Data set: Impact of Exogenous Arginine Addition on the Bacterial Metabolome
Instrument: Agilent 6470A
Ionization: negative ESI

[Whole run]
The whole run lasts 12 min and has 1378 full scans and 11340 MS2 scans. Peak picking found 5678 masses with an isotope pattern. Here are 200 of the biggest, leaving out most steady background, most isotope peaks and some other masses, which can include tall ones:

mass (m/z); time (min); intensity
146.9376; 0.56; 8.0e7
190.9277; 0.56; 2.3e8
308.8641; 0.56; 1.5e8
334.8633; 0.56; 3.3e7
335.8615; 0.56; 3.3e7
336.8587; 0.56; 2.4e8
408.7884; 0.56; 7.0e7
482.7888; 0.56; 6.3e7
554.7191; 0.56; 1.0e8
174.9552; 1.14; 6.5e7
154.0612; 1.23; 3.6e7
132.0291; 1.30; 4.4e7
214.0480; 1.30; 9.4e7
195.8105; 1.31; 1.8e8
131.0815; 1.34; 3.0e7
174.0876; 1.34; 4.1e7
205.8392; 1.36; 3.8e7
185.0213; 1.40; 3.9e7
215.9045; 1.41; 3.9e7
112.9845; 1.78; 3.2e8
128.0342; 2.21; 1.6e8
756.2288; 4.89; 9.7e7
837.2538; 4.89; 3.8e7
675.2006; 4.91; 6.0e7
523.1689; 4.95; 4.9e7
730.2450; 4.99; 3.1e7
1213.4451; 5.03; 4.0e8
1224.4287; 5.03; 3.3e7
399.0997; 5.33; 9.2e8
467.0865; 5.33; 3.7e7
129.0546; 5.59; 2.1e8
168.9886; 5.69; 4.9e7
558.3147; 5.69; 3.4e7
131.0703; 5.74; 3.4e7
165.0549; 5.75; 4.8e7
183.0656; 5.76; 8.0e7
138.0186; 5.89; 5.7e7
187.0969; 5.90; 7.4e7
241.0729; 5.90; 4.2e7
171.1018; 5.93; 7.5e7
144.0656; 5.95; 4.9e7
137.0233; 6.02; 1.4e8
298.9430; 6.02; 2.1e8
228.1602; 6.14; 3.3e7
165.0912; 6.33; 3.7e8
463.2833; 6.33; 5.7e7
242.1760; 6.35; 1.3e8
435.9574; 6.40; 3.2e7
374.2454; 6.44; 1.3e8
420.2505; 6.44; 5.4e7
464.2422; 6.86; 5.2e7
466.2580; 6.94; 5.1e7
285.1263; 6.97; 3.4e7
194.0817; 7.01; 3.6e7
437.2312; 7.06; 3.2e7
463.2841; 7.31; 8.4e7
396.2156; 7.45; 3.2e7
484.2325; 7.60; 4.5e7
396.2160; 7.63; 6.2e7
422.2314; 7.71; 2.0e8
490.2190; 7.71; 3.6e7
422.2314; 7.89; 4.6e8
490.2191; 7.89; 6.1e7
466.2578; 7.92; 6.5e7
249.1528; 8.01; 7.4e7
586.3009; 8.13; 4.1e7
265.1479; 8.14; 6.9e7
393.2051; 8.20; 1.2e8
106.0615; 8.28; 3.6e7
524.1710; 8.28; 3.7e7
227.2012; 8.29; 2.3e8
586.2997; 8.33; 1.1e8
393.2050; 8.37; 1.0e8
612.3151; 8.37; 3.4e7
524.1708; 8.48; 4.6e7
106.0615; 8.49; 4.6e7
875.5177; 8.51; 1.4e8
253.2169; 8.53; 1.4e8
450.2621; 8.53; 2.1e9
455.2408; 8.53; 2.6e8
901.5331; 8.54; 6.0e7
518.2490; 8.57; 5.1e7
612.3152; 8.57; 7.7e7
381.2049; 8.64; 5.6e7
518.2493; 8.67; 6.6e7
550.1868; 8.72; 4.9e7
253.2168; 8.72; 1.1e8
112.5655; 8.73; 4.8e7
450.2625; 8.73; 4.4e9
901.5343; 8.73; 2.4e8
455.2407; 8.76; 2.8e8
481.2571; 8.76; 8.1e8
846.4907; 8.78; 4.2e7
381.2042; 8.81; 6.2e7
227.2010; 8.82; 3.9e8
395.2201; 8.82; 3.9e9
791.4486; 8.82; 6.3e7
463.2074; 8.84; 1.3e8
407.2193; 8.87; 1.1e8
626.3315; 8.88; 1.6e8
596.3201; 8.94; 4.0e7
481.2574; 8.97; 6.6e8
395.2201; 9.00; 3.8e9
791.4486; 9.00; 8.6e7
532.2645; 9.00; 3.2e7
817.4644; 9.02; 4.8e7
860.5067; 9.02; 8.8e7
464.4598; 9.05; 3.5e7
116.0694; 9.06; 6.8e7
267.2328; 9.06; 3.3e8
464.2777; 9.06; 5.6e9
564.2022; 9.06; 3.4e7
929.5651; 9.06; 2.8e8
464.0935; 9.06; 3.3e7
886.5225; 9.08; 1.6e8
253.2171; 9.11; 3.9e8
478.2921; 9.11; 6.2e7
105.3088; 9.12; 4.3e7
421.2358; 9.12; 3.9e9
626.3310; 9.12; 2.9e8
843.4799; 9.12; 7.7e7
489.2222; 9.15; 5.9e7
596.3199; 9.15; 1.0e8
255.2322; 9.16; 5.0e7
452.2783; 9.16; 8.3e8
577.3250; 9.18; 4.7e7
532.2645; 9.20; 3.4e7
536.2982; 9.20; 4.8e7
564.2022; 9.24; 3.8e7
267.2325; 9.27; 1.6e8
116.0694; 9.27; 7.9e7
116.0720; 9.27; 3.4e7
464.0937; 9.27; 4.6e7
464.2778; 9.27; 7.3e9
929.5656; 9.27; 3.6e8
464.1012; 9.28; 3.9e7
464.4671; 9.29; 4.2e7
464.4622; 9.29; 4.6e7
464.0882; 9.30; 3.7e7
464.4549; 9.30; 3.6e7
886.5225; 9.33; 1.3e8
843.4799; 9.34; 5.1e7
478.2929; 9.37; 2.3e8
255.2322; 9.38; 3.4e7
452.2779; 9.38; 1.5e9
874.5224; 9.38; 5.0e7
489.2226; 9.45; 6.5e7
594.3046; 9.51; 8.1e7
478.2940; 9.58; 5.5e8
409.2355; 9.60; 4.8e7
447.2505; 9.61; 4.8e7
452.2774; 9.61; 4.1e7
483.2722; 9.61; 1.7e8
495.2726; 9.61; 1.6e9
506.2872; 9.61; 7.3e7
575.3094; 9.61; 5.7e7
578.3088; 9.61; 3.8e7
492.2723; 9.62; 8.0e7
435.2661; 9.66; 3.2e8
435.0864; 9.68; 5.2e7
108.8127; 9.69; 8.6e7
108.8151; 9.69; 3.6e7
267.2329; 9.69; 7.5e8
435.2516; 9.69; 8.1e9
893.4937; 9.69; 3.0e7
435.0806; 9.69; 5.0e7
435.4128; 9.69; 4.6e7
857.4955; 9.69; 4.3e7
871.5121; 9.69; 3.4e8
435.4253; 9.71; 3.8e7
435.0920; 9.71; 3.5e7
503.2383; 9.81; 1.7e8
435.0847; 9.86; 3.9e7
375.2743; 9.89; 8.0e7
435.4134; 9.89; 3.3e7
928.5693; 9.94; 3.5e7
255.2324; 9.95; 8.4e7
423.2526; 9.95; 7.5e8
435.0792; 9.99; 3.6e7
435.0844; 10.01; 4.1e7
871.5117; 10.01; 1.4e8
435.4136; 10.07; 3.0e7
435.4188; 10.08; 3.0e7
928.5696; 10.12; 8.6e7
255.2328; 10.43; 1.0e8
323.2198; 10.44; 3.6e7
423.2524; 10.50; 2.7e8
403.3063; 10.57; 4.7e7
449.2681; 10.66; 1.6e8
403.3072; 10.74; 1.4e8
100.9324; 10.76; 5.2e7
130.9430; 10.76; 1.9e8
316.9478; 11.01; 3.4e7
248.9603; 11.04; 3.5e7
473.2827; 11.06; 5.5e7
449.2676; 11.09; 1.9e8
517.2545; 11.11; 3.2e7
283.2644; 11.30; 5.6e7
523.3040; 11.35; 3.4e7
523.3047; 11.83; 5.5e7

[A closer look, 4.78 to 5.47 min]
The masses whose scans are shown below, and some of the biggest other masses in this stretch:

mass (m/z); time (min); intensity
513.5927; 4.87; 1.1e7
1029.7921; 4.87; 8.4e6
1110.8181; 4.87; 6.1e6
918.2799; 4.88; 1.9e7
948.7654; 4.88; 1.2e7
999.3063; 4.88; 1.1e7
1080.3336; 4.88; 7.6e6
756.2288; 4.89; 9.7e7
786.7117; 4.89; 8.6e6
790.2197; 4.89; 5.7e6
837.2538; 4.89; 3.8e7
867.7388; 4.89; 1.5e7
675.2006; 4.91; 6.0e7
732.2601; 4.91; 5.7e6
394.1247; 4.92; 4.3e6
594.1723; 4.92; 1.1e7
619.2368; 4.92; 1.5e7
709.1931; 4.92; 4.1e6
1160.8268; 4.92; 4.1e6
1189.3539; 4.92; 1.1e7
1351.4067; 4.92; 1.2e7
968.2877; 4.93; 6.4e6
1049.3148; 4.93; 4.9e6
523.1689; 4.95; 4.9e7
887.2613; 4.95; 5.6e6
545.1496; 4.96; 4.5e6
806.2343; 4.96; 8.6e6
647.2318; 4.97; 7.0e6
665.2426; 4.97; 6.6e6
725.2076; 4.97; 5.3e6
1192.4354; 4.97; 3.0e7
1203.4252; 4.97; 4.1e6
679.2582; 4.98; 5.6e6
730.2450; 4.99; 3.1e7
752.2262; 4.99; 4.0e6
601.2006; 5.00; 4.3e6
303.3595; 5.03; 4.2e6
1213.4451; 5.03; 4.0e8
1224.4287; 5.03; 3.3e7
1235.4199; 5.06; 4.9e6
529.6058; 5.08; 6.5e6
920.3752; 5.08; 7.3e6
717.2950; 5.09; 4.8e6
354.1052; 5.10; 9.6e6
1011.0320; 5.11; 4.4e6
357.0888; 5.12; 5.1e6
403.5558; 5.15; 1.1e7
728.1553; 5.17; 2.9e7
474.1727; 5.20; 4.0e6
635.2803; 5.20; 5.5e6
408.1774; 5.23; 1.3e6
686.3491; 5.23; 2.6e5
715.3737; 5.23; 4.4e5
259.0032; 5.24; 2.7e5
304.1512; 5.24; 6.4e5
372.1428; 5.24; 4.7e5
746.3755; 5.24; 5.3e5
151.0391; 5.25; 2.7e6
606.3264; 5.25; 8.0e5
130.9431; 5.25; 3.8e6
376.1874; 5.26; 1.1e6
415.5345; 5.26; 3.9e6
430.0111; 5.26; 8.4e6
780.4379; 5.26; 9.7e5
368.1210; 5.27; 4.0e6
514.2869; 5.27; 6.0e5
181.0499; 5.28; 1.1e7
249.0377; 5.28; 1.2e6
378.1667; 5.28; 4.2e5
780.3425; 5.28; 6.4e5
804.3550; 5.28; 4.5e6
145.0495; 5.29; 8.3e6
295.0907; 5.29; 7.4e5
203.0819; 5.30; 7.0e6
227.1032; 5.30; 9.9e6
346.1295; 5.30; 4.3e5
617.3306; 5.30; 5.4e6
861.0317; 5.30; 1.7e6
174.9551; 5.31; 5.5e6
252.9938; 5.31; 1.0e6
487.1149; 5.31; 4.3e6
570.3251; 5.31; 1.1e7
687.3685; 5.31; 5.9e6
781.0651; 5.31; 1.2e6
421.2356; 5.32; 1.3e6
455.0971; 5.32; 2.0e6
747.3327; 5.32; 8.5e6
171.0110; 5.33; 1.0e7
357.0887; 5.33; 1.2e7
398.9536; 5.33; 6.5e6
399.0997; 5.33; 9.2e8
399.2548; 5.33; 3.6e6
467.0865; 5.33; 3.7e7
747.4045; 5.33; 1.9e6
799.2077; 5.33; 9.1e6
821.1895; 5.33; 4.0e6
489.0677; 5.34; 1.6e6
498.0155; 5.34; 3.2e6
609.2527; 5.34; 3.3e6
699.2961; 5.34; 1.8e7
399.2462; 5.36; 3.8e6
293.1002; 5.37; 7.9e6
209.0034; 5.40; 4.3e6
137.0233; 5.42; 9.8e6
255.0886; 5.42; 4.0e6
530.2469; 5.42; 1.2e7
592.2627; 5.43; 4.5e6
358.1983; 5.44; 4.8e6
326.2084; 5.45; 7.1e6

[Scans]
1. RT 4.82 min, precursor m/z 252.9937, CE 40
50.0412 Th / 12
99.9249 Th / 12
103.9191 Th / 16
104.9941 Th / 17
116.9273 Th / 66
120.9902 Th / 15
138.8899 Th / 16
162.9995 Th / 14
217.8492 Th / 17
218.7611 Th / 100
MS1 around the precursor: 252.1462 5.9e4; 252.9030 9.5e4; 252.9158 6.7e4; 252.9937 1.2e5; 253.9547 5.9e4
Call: Likely inorganic or metal-containing ion. The spectrum may be mixed.

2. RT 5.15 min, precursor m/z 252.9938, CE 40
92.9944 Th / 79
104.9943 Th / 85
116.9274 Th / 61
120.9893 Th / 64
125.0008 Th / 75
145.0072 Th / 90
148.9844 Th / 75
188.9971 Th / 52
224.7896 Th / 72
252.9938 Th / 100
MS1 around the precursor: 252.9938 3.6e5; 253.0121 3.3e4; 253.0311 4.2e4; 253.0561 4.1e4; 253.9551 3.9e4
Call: Composition C6H3F6O4-; not identified further.
Annotated peaks:
  252.9938 precursor
  188.9971 C5H2F5O2- (CHFO2 lost)
  148.9844 C5F3O2-
  145.0072 C4H2F5- (C2HFO4 lost)
  120.9893 C4F3O- (C2H3F3O3 lost)
  104.9943 C4F3- (C2H3F3O4 lost)
  92.9944 C3F3- (C3H3F3O4 lost)

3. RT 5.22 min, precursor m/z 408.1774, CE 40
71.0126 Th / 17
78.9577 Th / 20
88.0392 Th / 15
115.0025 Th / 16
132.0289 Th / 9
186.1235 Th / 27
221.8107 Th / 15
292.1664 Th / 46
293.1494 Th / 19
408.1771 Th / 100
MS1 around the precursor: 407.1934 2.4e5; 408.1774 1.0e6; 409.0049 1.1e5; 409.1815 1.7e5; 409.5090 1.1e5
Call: Tentatively Tyr-Leu-Asp, CC(C)CC(NC(=O)C(N)Cc1ccc(O)cc1)C(=O)NC(CC(=O)O)C(=O)O or a related isomer (C19H27N3O7, [M-H]-).
Annotated peaks:
  408.1771 precursor
  293.1494 C15H21N2O4- (C4H5NO3 lost)
  186.1235 C8H16N3O2-
  132.0289 C4H6NO4-
  115.0025 C4H3O4-
  88.0392 C3H6NO2-
  71.0126 C3H3O2-

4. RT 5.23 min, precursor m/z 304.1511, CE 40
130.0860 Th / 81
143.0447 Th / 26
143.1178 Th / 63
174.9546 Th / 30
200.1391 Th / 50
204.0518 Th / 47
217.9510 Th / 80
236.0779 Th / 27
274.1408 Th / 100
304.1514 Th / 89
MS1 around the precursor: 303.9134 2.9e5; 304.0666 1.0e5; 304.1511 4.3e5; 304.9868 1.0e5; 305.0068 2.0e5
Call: Precursor loses CH2O to 274.1408. The spectrum may be mixed.

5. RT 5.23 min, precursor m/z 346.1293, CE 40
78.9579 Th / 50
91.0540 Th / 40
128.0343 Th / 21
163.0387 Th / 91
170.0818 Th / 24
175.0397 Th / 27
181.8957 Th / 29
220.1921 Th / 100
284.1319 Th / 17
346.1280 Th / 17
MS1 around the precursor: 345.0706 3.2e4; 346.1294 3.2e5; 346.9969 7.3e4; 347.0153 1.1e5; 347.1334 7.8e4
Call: Unknown.

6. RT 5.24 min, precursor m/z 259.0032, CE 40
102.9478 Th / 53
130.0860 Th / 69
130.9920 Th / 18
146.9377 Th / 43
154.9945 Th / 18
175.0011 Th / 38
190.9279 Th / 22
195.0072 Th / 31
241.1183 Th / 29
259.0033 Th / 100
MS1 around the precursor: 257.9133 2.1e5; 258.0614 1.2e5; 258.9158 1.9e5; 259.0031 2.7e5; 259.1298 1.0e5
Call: Best ion formula, uncertain: C6H4F7O3-. What was isolated is the M+2 isotope of that ion. The spectrum may be mixed.

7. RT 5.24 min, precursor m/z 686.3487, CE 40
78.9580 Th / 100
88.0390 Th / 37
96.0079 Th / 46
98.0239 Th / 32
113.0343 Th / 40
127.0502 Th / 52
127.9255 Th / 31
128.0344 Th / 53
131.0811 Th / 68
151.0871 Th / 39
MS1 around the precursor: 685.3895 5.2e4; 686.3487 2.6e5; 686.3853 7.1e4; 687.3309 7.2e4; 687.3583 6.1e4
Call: Unknown.

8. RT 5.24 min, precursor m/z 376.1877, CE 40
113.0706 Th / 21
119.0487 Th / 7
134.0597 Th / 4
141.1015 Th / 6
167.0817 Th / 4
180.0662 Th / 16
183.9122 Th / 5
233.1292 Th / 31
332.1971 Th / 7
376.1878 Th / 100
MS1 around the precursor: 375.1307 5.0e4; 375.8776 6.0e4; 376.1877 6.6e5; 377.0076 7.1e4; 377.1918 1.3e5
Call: Tentatively Val-Pro-Tyr, CC(C)C(N)C(=O)N1CCCC1C(=O)NC(Cc1ccc(O)cc1)C(=O)O or a related isomer (C19H27N3O5, [M-H]-). Likely class: Carboxylic acids and derivatives.
Annotated peaks:
  376.1878 precursor
  332.1971 C18H26N3O3- (CO2 lost)
  233.1292 C13H17N2O2- (C6H9NO3 lost)
  180.0662 C9H10NO3- (C10H16N2O2 lost)
  167.0817 C8H11N2O2-
  141.1015 C7H13N2O-
  134.0597 C8H8NO-
  119.0487 C8H7O-
  113.0706 C5H9N2O-

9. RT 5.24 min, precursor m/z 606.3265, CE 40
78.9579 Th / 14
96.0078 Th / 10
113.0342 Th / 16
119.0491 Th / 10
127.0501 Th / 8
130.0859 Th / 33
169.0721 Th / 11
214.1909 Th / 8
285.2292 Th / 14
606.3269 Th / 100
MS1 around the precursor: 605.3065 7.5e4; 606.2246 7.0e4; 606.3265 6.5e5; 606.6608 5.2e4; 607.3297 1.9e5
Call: No confident match or formula.

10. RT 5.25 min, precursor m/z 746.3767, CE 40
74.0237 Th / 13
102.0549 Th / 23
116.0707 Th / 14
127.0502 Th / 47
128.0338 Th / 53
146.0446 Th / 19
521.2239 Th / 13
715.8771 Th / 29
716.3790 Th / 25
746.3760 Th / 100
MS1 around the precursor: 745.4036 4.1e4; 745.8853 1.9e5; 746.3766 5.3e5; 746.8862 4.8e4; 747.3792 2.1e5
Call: No annotation.

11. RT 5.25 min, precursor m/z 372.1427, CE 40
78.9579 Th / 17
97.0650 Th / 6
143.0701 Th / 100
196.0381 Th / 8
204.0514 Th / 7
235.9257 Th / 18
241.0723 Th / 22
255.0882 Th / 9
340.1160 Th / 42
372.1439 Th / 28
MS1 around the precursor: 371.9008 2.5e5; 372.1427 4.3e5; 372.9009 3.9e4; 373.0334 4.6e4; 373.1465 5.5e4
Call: Candidate ion formulas, none certain: C20H22NO6-, score 0.16. Precursor loses CH4O to 340.1160.

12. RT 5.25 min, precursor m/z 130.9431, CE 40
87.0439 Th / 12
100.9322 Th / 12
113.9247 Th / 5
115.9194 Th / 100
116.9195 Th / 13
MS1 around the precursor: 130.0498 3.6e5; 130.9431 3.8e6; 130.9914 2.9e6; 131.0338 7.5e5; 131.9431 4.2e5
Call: Likely inorganic or metal-containing ion. The spectrum may be mixed.

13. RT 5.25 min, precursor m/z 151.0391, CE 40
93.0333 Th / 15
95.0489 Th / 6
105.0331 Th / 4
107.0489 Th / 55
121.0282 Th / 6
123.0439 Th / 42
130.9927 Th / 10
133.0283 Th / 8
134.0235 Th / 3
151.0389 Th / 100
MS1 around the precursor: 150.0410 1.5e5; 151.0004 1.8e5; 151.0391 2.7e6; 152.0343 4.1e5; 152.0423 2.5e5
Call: Composition C8H7O3-; not identified further.
Annotated peaks:
  151.0389 precursor
  133.0283 C8H5O2- (H2O lost)
  123.0439 C7H7O2- (CO lost)
  121.0282 C7H5O2- (CH2O lost)
  107.0489 C7H7O- (CO2 lost)
  105.0331 C7H5O- (CH2O2 lost)
  95.0489 C6H7O- (C2O2 lost)
  93.0333 C6H5O- (C2H2O2 lost)

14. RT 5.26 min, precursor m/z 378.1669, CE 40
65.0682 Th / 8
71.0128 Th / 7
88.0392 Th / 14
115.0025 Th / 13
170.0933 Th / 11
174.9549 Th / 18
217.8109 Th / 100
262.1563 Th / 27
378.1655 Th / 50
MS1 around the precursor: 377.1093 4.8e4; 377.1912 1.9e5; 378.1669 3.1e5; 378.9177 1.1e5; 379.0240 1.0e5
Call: Best ion formula, uncertain: C18H24N3O6-. Much of the strong signal is not assigned to this ion.

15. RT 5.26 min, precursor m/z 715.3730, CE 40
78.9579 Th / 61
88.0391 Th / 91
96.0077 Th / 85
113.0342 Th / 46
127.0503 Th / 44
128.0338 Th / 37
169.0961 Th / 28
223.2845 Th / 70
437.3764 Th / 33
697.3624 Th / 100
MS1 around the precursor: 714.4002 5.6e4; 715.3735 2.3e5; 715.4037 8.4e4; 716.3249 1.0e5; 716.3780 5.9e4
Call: Candidate ion formulas, none certain: C26H60N4O16P-, score 0.45. Precursor loses H2O to 697.3624.

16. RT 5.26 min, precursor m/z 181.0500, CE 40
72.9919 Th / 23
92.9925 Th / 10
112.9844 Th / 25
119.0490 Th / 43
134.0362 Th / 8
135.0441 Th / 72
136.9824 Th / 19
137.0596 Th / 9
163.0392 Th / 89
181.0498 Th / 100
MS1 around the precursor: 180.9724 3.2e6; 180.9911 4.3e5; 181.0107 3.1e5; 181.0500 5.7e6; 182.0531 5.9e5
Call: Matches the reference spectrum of Hydroxyphenyllactic acid. Formula C9H10O4, ion [M-H]-, structure O=C(O)C(O)Cc1ccc(O)cc1. Could also be 4-Hydroxyphenyllactic acid (CC(O)(C(=O)O)c1ccc(O)cc1). Compound class: Phenylpropanoic acids.
Annotated peaks:
  181.0498 precursor
  163.0392 C9H7O3- (H2O lost)
  135.0441 C8H7O2- (CH2O2 lost)
  119.0490 C8H7O- (CH2O3 lost)
  72.9919 C2HO3- (C7H8O lost)

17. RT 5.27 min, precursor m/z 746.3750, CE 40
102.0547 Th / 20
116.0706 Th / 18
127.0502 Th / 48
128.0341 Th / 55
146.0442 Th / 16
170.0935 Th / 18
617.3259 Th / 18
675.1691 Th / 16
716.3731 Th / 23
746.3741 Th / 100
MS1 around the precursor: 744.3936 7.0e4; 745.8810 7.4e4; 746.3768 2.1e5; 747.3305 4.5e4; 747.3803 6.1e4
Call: No annotation.

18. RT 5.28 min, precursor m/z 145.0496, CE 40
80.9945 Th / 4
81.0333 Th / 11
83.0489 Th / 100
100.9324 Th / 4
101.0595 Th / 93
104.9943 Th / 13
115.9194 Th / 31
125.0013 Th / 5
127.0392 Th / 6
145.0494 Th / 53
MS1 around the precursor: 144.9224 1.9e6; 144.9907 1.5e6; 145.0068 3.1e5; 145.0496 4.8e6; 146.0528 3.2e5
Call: C6H10O4, seen as [M-H]-. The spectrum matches adipic acid, O=C(O)CCCCC(=O)O (MSI level 2). Belongs to Lipids and lipid-like molecules > Fatty Acyls.
Annotated peaks:
  145.0494 precursor
  127.0392 C6H7O3- (H2O lost)
  101.0595 C5H9O2- (CO2 lost)
  83.0489 C5H7O- (CH2O3 lost)
  81.0333 C5H5O- (CH2O2 + H2O lost)

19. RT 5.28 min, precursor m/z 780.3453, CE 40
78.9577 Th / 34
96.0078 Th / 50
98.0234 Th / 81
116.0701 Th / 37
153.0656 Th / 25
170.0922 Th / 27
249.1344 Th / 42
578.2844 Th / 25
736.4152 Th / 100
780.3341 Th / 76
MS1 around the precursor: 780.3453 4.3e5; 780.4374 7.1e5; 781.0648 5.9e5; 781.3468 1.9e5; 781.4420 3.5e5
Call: Unassigned. The spectrum may be mixed.

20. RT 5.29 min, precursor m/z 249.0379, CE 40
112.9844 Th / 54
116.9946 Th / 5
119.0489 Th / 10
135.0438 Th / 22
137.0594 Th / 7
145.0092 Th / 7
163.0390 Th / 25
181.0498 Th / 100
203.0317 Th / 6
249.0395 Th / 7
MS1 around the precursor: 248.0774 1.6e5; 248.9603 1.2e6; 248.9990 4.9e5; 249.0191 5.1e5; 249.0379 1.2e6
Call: Appears at about the same time as scan 16, and together they fit one molecule, C9H10O4, as [M-H]- there and [M-H+HCOONa]- here. The ion is then C10H10NaO6-.
Annotated peaks:
  249.0395 precursor
  203.0317 C9H8NaO4- (CH2O2 lost)
  181.0498 C9H9O4- (CHNaO2 lost)
  163.0390 C9H7O3- (CH3NaO3 lost)
  137.0594 C8H9O2- (C2HNaO4 lost)
  135.0438 C8H7O2- (C2H3NaO4 lost)
  119.0489 C8H7O- (C2H3NaO5 lost)
  112.9844 C2H2NaO4- (C8H8O2 lost)

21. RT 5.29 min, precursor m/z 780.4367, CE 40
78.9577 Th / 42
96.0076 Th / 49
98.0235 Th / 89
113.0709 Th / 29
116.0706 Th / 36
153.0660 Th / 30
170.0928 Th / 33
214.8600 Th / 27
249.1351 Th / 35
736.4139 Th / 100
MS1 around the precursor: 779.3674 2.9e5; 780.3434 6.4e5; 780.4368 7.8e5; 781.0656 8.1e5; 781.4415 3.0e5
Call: Unknown. The spectrum may be mixed.

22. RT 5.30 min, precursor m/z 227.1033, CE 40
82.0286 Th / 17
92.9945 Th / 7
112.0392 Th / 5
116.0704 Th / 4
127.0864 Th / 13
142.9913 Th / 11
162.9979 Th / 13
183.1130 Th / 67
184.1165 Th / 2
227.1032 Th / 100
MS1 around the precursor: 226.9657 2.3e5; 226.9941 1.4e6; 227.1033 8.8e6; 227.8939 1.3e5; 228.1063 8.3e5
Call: [M-H]- of C10H16N2O4; probably Pyroglutamylvaline, CC(C)C(NC(=O)C1CCC(=O)N1)C(=O)O or a near isomer. Likely class: Carboxylic acids and derivatives.
Annotated peaks:
  227.1032 precursor
  183.1130 C9H15N2O2- (CO2 lost)
  127.0864 C6H11N2O- (C4H4O3 lost)
  116.0704 C5H10NO2- (C5H5NO2 lost)
  112.0392 C5H6NO2- (C5H9NO2 lost)
  82.0286 C4H4NO- (C6H11NO3 lost)

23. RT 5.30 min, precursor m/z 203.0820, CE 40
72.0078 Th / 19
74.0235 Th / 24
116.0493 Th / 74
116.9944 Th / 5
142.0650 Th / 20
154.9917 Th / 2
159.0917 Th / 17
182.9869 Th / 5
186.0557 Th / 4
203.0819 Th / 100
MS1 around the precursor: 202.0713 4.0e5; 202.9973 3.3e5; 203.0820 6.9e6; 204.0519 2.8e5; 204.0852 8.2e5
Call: Tryptophan, C11H12N2O2, [M-H]-, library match (level 2). SMILES NC(Cc1c[nH]c2ccccc12)C(=O)O No standard was run, so an isomer is possible. (Indoles and derivatives).
Annotated peaks:
  203.0819 precursor
  186.0557 C11H8NO2- (NH3 lost)
  159.0917 C10H11N2- (CO2 lost)
  142.0650 C10H8N- (CH3NO2 lost)
  116.0493 C8H6N- (*c1c[nH]c2ccccc12)
  74.0235 C2H4NO2- glycinate
  72.0078 C2H2NO2- (C9H9N lost)

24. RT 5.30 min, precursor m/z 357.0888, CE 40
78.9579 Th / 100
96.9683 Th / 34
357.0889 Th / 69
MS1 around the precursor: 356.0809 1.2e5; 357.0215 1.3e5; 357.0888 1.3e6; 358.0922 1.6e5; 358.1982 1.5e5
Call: Composition C11H22N2O7PS-; not identified further.
Annotated peaks:
  357.0889 precursor
  96.9683 H2O4P-
  78.9579 O3P-

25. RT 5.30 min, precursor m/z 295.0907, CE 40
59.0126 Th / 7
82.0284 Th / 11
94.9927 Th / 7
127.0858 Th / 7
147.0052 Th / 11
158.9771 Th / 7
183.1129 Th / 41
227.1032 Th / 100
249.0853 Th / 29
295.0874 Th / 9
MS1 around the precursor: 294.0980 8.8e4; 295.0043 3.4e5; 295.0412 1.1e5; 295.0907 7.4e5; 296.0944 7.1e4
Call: Comes out with scan 22, and together they fit one molecule, C10H16N2O4, as [M-H]- there and [M-H+HCOONa]- here. The ion is then C11H16N2NaO6-.
Annotated peaks:
  295.0874 precursor
  249.0853 C10H14N2NaO4- (CH2O2 lost)
  227.1032 C10H15N2O4- (CHNaO2 lost)
  183.1129 C9H15N2O2- (C2HNaO4 lost)
  147.0052 C6H4NaO3- (C5H12N2O3 lost)
  82.0284 C4H4NO-
  59.0126 C2H3O2-

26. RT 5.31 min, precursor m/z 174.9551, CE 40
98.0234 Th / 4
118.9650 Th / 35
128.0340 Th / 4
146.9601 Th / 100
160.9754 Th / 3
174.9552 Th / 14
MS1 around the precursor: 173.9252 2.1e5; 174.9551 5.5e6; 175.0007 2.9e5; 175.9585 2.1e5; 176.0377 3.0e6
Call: Probably not a sample metabolite as such: calcium adduct ion, CaC3H3O6-.

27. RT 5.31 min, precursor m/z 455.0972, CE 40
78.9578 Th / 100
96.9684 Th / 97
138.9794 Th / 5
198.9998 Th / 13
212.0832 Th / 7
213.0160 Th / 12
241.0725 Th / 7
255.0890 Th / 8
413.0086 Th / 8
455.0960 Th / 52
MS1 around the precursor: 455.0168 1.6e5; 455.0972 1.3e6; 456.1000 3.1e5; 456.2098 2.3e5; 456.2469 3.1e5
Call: Neutral formula C17H21N4O9P ([M-H]-); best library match flavin mononucleotide, SMILES Cc1cc2nc3c(=O)[nH]c(=O)nc-3n(CC(O)C(O)C(O)COP(=O)(O)O)c2cc1C. (Nucleosides, nucleotides, and analogues / Flavin nucleotides).
Annotated peaks:
  455.0960 precursor
  255.0890 C11H16N2O3P-
  198.9998 C4H8O7P- (*C(O)C(O)C(O)COP(=O)(O)O)
  138.9794 C2H4O5P-
  96.9684 H2O4P- dihydrogen phosphate
  78.9578 O3P- metaphosphate

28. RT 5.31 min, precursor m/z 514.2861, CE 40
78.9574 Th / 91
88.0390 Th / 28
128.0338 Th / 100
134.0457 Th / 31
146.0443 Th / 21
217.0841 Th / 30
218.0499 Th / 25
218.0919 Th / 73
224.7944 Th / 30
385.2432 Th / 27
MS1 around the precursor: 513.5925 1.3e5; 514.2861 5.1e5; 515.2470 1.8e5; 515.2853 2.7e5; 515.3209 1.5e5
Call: Precursor loses C5H7NO3 to 385.2432.

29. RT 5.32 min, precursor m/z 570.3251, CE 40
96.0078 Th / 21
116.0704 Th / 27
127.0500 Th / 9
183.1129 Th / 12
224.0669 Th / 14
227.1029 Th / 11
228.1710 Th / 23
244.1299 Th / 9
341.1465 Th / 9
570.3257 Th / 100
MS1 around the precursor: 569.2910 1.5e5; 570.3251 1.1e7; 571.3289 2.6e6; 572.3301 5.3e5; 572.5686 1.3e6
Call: Composition C25H44N7O8-; not identified further. Likely class: Carboxylic acids and derivatives.
Annotated peaks:
  570.3257 precursor
  228.1710 C11H22N3O2-
  183.1129 C9H15N2O2-
  127.0500 C5H7N2O2-
  116.0704 C5H10NO2-
  96.0078 C4H2NO2-

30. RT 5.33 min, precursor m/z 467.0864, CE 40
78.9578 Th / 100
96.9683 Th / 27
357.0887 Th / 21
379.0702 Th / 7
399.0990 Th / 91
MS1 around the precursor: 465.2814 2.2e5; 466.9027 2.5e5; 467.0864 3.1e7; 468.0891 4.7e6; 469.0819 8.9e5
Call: C14H25N2NaO10PS-; most likely C13H25N2O8PS as [M-H+HCOONa]-. No structure assigned. Likely class: Carboxylic acids and derivatives. Another ion of the same compound would help confirm this.
Annotated peaks:
  96.9683 H2O4P-
  78.9578 O3P-

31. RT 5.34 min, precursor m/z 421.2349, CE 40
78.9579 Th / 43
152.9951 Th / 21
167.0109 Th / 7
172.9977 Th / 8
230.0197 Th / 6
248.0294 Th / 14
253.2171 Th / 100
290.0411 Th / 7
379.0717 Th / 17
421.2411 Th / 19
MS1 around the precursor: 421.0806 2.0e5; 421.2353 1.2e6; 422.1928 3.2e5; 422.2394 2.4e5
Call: C20H38O7P-; most likely C20H39O7P as [M-H]-. No structure assigned. Likely class: Glycerophospholipids.
Annotated peaks:
  253.2171 C16H29O2- (C4H9O5P lost)
  167.0109 C4H8O5P-
  152.9951 C3H6O5P-
  78.9579 O3P-
Structure candidates for C20H39O7P [M-H]-, most likely first:
  CCCCCCC=CCCCCCCCC(=O)OCC(O)COP(=O)(O)OC (in silico) 17%
  CCCCCCC=CCCCCCCCC(=O)OC(CO)COP(=O)(O)OC (in silico) 4%
  other 79%

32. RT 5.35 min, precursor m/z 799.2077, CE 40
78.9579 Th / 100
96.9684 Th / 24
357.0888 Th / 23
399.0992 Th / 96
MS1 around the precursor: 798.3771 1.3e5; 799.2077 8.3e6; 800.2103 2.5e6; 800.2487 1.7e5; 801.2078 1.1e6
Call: Comes out with scan 30, and the two masses fit one molecule, C13H25N2O8PS, as [M-H+HCOONa]- there and [2M-H]- here. That would make the ion C26H49N4O16P2S2-.
Annotated peaks:
  96.9684 H2O4P-
  78.9579 O3P-

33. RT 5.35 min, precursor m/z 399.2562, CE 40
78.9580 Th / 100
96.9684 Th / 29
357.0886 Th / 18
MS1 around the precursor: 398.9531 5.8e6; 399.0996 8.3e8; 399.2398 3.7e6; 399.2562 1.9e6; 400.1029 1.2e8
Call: Candidate ion formulas, none certain: C19H38ClF2N2O2-, score 0.18. The spectrum may be mixed.

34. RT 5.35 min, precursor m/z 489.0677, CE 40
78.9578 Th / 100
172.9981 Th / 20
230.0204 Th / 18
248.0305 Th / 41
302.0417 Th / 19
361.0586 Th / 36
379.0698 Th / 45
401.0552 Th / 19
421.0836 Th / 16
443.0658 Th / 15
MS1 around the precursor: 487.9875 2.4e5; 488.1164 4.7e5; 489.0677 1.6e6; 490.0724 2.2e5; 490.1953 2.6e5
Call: Unassigned.

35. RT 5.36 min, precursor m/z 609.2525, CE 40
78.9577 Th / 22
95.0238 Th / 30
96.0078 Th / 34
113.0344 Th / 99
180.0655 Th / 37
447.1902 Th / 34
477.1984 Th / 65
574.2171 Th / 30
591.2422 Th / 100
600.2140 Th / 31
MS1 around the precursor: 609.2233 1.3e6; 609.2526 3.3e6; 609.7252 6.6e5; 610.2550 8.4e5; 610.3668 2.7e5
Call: Candidate ion formulas, none certain: C24H42N4O12P-, score 0.58; C29H36F3N4O7-, score 0.16. If right, neutral C24H43N4O12P, [M-H]-. If C24H42N4O12P-: fragment formulas: 591.2422 C24H40N4O11P-, 574.2171 C24H37N3O11P-, 180.0655 C9H10NO3-, 113.0344 C4H5N2O2-, 96.0078 C4H2NO2-, 95.0238 C4H3N2O-, 78.9577 O3P-. Precursor loses H2O to 591.2422.

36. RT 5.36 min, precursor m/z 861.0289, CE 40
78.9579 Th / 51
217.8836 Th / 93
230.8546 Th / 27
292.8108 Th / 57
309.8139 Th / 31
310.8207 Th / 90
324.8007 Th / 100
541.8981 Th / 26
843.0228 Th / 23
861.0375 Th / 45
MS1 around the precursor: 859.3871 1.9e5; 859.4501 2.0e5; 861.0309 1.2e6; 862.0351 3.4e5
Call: No confident match or formula.

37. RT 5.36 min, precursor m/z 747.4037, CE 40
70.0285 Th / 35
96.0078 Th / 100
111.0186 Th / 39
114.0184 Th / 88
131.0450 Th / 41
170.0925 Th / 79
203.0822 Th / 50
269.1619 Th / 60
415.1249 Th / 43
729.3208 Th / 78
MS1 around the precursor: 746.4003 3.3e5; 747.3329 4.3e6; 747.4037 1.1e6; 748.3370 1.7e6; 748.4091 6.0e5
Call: No annotation. The spectrum may be mixed.

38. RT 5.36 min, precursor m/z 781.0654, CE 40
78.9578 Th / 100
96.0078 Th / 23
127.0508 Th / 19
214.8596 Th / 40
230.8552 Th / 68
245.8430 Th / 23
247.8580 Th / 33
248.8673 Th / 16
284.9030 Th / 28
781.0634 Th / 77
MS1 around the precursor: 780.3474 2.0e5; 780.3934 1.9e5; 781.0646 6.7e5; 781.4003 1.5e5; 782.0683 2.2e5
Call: No confident match or formula.

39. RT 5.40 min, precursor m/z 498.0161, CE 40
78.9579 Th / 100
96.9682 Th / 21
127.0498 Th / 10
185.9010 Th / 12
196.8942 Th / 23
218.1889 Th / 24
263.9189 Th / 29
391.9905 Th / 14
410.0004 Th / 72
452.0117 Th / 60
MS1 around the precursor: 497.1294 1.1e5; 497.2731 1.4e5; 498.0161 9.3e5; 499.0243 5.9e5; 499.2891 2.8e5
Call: No annotation.

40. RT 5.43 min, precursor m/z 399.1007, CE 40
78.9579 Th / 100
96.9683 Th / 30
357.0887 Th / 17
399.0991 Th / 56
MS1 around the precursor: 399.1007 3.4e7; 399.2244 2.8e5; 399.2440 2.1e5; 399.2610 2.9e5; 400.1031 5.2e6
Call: Elutes with scan 30, and the two masses fit one molecule, C13H25N2O8PS, as [M-H+HCOONa]- there and [M-H]- here. Tentatively S-acetylphosphopantotheine, CC(=O)SCCNC(=O)CCNC(=O)C(O)C(C)(C)COP(=O)(O)O or a related isomer (C13H25N2O8PS, [M-H]-). Likely class: Carboxylic acids and derivatives.
Annotated peaks:
  399.0991 precursor
  357.0887 C11H22N2O7PS- (C2H2O lost)
  96.9683 H2O4P-
  78.9579 O3P-
Structure candidates for C13H25N2O8PS [M-H]-, most likely first:
  S-acetylphosphopantotheine, CC(=O)SCCNC(=O)CCNC(=O)C(O)C(C)(C)COP(=O)(O)O 38%
  other 62%

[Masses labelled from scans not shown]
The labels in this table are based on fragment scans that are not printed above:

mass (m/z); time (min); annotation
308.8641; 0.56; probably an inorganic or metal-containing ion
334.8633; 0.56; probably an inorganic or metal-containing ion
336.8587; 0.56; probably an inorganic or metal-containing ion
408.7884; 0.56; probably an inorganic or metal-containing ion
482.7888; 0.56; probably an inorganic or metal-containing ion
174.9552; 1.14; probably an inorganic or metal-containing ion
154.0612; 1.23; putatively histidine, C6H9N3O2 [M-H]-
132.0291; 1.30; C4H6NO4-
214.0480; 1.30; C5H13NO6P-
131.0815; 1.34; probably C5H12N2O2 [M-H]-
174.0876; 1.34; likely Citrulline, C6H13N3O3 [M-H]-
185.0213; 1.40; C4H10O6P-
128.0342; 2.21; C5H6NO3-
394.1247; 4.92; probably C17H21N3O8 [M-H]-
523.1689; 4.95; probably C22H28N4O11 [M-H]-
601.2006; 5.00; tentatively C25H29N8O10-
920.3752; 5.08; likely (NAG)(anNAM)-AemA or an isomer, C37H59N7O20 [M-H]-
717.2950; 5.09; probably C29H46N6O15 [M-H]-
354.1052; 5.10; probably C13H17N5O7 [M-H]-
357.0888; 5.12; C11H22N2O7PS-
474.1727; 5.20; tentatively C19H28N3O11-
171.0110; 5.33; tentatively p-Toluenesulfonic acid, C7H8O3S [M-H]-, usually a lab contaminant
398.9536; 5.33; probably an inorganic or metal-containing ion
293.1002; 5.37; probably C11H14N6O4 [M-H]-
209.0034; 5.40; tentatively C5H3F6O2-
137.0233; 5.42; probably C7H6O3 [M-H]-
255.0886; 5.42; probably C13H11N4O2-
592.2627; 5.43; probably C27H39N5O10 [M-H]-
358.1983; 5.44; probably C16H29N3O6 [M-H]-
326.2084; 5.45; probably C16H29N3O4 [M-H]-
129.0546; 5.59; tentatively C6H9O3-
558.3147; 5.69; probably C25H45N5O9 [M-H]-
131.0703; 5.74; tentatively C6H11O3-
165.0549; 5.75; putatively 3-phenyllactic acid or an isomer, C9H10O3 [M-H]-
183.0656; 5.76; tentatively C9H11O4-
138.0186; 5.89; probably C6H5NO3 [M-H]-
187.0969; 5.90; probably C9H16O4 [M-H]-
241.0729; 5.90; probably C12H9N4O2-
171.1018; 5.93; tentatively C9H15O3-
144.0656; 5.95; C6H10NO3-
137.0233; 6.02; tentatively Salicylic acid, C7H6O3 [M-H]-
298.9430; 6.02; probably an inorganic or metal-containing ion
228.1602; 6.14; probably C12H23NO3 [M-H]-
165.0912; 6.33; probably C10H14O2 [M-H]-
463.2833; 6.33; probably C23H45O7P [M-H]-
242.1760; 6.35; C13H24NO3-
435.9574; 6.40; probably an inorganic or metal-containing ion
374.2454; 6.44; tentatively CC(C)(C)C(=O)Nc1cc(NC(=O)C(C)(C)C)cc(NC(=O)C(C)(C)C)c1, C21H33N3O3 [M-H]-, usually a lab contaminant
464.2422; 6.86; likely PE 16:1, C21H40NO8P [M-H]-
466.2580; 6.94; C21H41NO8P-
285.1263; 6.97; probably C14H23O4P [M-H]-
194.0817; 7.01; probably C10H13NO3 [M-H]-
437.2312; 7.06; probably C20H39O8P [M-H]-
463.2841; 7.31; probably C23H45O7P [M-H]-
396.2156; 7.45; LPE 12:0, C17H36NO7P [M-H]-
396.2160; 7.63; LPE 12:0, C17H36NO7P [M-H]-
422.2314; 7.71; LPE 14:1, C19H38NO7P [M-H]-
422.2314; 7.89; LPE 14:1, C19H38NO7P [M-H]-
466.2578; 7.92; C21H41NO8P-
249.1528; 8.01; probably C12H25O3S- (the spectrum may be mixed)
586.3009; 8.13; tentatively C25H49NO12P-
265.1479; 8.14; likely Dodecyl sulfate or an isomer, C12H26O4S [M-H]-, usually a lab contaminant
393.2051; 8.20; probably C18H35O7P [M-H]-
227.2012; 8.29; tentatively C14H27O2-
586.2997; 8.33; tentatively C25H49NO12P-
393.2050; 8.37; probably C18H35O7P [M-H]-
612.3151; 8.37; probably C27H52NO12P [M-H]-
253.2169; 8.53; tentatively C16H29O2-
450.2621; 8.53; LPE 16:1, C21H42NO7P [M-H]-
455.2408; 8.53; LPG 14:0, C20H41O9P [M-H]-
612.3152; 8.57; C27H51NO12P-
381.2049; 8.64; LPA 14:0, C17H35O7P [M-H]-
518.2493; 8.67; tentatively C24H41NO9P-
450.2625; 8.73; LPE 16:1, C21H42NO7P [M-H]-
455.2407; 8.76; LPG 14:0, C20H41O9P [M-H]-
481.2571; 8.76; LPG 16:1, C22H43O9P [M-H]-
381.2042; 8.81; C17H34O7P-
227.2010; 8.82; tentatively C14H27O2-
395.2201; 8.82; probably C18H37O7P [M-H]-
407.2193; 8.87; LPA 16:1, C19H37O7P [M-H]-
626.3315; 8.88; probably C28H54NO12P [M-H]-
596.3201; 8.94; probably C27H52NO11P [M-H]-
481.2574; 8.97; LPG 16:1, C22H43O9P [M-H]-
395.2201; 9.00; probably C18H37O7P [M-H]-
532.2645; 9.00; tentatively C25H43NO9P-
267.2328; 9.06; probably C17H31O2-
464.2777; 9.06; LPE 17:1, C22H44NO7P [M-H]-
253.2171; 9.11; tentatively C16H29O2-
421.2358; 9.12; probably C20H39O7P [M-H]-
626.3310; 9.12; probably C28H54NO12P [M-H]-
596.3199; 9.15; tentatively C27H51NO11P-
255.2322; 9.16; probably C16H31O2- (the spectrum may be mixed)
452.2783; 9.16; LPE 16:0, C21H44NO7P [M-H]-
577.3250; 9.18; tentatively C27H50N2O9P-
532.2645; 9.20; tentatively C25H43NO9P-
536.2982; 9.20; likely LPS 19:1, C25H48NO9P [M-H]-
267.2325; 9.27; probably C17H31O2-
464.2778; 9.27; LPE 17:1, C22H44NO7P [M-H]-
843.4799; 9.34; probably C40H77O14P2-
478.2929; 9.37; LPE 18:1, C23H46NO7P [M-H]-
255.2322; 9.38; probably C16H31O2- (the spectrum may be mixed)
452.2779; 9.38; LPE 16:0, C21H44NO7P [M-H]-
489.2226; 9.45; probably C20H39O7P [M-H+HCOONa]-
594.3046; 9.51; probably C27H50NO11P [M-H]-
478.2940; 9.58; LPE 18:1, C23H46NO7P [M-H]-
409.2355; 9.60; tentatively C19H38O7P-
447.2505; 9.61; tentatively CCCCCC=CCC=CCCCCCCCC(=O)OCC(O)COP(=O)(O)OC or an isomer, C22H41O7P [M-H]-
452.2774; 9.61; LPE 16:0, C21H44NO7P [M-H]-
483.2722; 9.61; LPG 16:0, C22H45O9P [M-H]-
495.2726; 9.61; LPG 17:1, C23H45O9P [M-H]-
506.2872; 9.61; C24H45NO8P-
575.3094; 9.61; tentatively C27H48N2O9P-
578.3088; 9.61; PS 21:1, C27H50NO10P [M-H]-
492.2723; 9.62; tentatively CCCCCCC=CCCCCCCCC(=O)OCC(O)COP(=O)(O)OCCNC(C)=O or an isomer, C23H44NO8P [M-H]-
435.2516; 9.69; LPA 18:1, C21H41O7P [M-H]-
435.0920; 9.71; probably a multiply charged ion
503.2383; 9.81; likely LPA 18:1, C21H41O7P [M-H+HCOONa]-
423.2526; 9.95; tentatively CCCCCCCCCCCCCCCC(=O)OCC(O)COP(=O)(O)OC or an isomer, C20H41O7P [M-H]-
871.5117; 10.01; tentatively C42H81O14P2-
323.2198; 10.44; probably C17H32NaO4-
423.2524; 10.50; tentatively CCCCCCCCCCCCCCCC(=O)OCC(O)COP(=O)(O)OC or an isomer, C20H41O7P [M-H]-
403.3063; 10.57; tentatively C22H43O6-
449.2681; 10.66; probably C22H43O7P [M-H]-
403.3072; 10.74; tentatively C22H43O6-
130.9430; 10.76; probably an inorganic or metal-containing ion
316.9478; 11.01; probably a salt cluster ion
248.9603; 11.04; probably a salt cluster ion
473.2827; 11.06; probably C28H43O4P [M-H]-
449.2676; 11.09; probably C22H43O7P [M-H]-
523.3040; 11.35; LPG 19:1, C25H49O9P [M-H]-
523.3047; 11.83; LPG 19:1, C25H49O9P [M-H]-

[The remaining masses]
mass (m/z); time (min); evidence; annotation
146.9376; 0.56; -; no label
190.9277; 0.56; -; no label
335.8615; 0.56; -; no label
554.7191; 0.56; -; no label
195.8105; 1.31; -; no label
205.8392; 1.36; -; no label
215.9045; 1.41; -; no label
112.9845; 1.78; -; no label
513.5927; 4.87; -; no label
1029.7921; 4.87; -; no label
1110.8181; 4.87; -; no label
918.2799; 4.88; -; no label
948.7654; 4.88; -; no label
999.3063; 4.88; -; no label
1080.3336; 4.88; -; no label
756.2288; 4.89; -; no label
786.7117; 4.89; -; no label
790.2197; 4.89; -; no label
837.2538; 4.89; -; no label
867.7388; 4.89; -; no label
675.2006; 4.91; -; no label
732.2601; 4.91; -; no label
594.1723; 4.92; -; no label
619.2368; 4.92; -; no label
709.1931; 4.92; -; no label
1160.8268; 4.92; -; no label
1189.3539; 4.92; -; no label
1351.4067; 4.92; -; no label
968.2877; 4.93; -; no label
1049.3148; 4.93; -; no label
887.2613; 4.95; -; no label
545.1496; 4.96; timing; probably [M+Na-2H]- of the molecule that gives 523.1689 (C22H28N4O11)
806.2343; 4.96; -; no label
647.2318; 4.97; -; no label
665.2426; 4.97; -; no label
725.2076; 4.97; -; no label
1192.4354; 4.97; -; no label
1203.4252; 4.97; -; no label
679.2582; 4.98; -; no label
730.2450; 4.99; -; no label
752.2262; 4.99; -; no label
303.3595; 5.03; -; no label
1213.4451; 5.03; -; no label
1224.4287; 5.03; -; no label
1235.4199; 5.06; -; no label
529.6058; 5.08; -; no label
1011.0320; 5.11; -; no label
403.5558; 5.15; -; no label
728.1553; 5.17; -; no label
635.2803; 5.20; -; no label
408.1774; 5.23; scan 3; tentatively Tyr-Leu-Asp or an isomer, C19H27N3O7 [M-H]-
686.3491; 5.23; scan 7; no label
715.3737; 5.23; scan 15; no label
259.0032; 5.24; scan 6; perhaps an isotope peak of C6H4F7O3-
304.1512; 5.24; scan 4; no label
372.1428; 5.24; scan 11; no label
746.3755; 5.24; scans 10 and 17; no label
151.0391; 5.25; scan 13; C8H7O3-
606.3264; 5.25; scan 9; no label
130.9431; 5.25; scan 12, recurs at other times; probably an inorganic or metal-containing ion (perhaps background, or a peak's tail)
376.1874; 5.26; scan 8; tentatively Val-Pro-Tyr or an isomer, C19H27N3O5 [M-H]-
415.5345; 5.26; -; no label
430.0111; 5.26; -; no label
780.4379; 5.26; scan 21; no label
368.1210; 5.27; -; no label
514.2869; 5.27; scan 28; no label
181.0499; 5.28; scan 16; putatively Hydroxyphenyllactic acid or an isomer, C9H10O4 [M-H]-
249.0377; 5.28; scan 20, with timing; probably [M-H+HCOONa]- of the molecule that gives 181.0499 (putatively Hydroxyphenyllactic acid or an isomer)
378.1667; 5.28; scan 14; tentatively C18H24N3O6- (the spectrum may be mixed)
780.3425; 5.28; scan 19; no label
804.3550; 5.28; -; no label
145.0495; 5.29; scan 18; putatively adipic acid, C6H10O4 [M-H]-
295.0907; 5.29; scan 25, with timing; probably [M-H+HCOONa]- of the molecule that gives 227.1032 (likely Pyroglutamylvaline or an isomer)
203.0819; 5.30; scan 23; putatively Tryptophan, C11H12N2O2 [M-H]-
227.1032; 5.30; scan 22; likely Pyroglutamylvaline or an isomer, C10H16N2O4 [M-H]-
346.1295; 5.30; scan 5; no label
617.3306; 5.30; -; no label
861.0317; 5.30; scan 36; no label
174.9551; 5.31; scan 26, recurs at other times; probably a calcium adduct ion (perhaps background, or a peak's tail)
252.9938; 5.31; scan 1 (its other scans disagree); probably an inorganic or metal-containing ion
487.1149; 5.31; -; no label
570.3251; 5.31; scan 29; C25H44N7O8-
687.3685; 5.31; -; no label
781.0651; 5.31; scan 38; no label
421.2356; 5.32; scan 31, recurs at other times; probably C20H39O7P [M-H]- (perhaps background, or a peak's tail)
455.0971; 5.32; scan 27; putatively flavin mononucleotide, C17H21N4O9P [M-H]-
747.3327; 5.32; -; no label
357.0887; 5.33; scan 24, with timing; C11H22N2O7PS-, probably an in-source fragment of the molecule that gives 399.0997 (tentatively S-acetylphosphopantotheine or an isomer)
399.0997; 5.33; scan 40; tentatively S-acetylphosphopantotheine or an isomer, C13H25N2O8PS [M-H]-
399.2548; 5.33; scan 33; no label
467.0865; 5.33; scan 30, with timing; probably [M-H+HCOONa]- of the molecule that gives 399.0997 (tentatively S-acetylphosphopantotheine or an isomer)
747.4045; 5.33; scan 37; no label
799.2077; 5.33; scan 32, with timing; probably [2M-H]- of the molecule that gives 399.0997 (tentatively S-acetylphosphopantotheine or an isomer)
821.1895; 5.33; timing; probably [2M+Na-2H]- of the molecule that gives 399.0997 (tentatively S-acetylphosphopantotheine or an isomer)
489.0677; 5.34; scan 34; no label
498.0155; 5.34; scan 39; no label
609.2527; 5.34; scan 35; no label
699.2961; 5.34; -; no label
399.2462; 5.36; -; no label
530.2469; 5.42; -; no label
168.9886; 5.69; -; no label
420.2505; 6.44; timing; probably [M+HCOO]- of the molecule that gives 374.2454 (C21H33N3O3), usually a lab contaminant
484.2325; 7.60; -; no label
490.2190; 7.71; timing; probably [M-H+HCOONa]- of the molecule that gives 422.2314 (LPE 14:1)
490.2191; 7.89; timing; probably [M-H+HCOONa]- of the molecule that gives 422.2314 (LPE 14:1)
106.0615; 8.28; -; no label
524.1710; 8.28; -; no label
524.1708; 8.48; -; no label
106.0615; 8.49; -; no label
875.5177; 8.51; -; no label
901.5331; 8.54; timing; probably [2M-H]- of the molecule that gives 450.2621 (LPE 16:1)
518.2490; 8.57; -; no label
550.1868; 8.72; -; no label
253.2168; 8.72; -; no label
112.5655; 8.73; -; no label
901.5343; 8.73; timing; probably [2M-H]- of the molecule that gives 450.2625 (LPE 16:1)
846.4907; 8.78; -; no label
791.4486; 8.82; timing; probably [2M-H]- of the molecule that gives 395.2201 (C18H37O7P)
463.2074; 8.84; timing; probably [M-H+HCOONa]- of the molecule that gives 395.2201 (C18H37O7P)
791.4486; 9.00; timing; probably [2M-H]- of the molecule that gives 395.2201 (C18H37O7P)
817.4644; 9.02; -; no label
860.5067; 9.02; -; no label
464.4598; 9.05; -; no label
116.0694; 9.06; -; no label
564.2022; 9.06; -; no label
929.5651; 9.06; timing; probably [2M-H]- of the molecule that gives 464.2777 (LPE 17:1)
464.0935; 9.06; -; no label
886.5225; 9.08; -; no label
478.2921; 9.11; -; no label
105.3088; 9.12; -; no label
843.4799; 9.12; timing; probably [2M-H]- of the molecule that gives 421.2358 (C20H39O7P)
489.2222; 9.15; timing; probably [M-H+HCOONa]- of the molecule that gives 421.2358 (C20H39O7P)
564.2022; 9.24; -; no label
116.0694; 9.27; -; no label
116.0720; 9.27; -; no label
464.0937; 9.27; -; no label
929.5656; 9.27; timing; probably [2M-H]- of the molecule that gives 464.2778 (LPE 17:1)
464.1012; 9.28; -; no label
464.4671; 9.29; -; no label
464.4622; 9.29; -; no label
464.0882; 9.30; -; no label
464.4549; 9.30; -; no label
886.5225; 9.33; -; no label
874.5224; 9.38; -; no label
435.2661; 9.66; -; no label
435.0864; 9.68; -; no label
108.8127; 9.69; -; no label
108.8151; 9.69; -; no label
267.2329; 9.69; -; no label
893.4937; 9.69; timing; probably [2M+Na-2H]- of the molecule that gives 435.2516 (LPA 18:1)
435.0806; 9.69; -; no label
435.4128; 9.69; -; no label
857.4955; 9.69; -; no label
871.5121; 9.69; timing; probably [2M-H]- of the molecule that gives 435.2516 (LPA 18:1)
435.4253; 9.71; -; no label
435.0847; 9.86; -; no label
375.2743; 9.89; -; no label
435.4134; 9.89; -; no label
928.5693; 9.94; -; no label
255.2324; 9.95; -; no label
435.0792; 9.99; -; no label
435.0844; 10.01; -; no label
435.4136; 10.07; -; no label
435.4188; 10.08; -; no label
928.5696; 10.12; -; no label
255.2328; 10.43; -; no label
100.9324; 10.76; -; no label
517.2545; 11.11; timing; probably [M-H+HCOONa]- of the molecule that gives 449.2676 (C22H43O7P)
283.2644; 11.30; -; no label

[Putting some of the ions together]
- At 4.95 min, 2 masses probably come from one molecule, C22H28N4O11: 523.1689 [M-H]- and 545.1496 [M+Na-2H]-.
- At 5.28 min, 2 masses probably come from one molecule, putatively Hydroxyphenyllactic acid or an isomer (C9H10O4): 181.0499 [M-H]- and 249.0377 [M-H+HCOONa]-.
- At 5.30 min, 2 masses probably come from one molecule, likely Pyroglutamylvaline or an isomer (C10H16N2O4): 227.1032 [M-H]- and 295.0907 [M-H+HCOONa]-.
- At 5.33 min, 5 masses probably come from one molecule, tentatively S-acetylphosphopantotheine or an isomer (C13H25N2O8PS): 399.0997 [M-H]-, 467.0865 [M-H+HCOONa]-, 799.2077 [2M-H]-, 821.1895 [2M+Na-2H]- and 357.0887 fragment.
- At 6.44 min, 2 masses probably come from one molecule, tentatively CC(C)(C)C(=O)Nc1cc(NC(=O)C(C)(C)C)cc(NC(=O)C(C)(C)C)c1 (C21H33N3O3), usually a lab contaminant: 374.2454 [M-H]- and 420.2505 [M+HCOO]-.
- At 7.71 min, 2 masses probably come from one molecule, LPE 14:1 (C19H38NO7P): 422.2314 [M-H]- and 490.2190 [M-H+HCOONa]-.
- At 7.89 min, 2 masses probably come from one molecule, LPE 14:1 (C19H38NO7P): 422.2314 [M-H]- and 490.2191 [M-H+HCOONa]-.
- At 8.53 min, 2 masses probably come from one molecule, LPE 16:1 (C21H42NO7P): 450.2621 [M-H]- and 901.5331 [2M-H]-.
- At 8.73 min, 2 masses probably come from one molecule, LPE 16:1 (C21H42NO7P): 450.2625 [M-H]- and 901.5343 [2M-H]-.
- At 8.82 min, 3 masses probably come from one molecule, C18H37O7P: 395.2201 [M-H]-, 463.2074 [M-H+HCOONa]- and 791.4486 [2M-H]-.
- At 9.00 min, 2 masses probably come from one molecule, C18H37O7P: 395.2201 [M-H]- and 791.4486 [2M-H]-.
- At 9.06 min, 2 masses probably come from one molecule, LPE 17:1 (C22H44NO7P): 464.2777 [M-H]- and 929.5651 [2M-H]-.
- At 9.12 min, 3 masses probably come from one molecule, C20H39O7P: 421.2358 [M-H]-, 489.2222 [M-H+HCOONa]- and 843.4799 [2M-H]-.
- At 9.27 min, 2 masses probably come from one molecule, LPE 17:1 (C22H44NO7P): 464.2778 [M-H]- and 929.5656 [2M-H]-.
- At 9.69 min, 3 masses probably come from one molecule, LPA 18:1 (C21H41O7P): 435.2516 [M-H]-, 871.5121 [2M-H]- and 893.4937 [2M+Na-2H]-.
- At 11.09 min, 2 masses probably come from one molecule, C22H43O7P: 449.2676 [M-H]- and 517.2545 [M-H+HCOONa]-.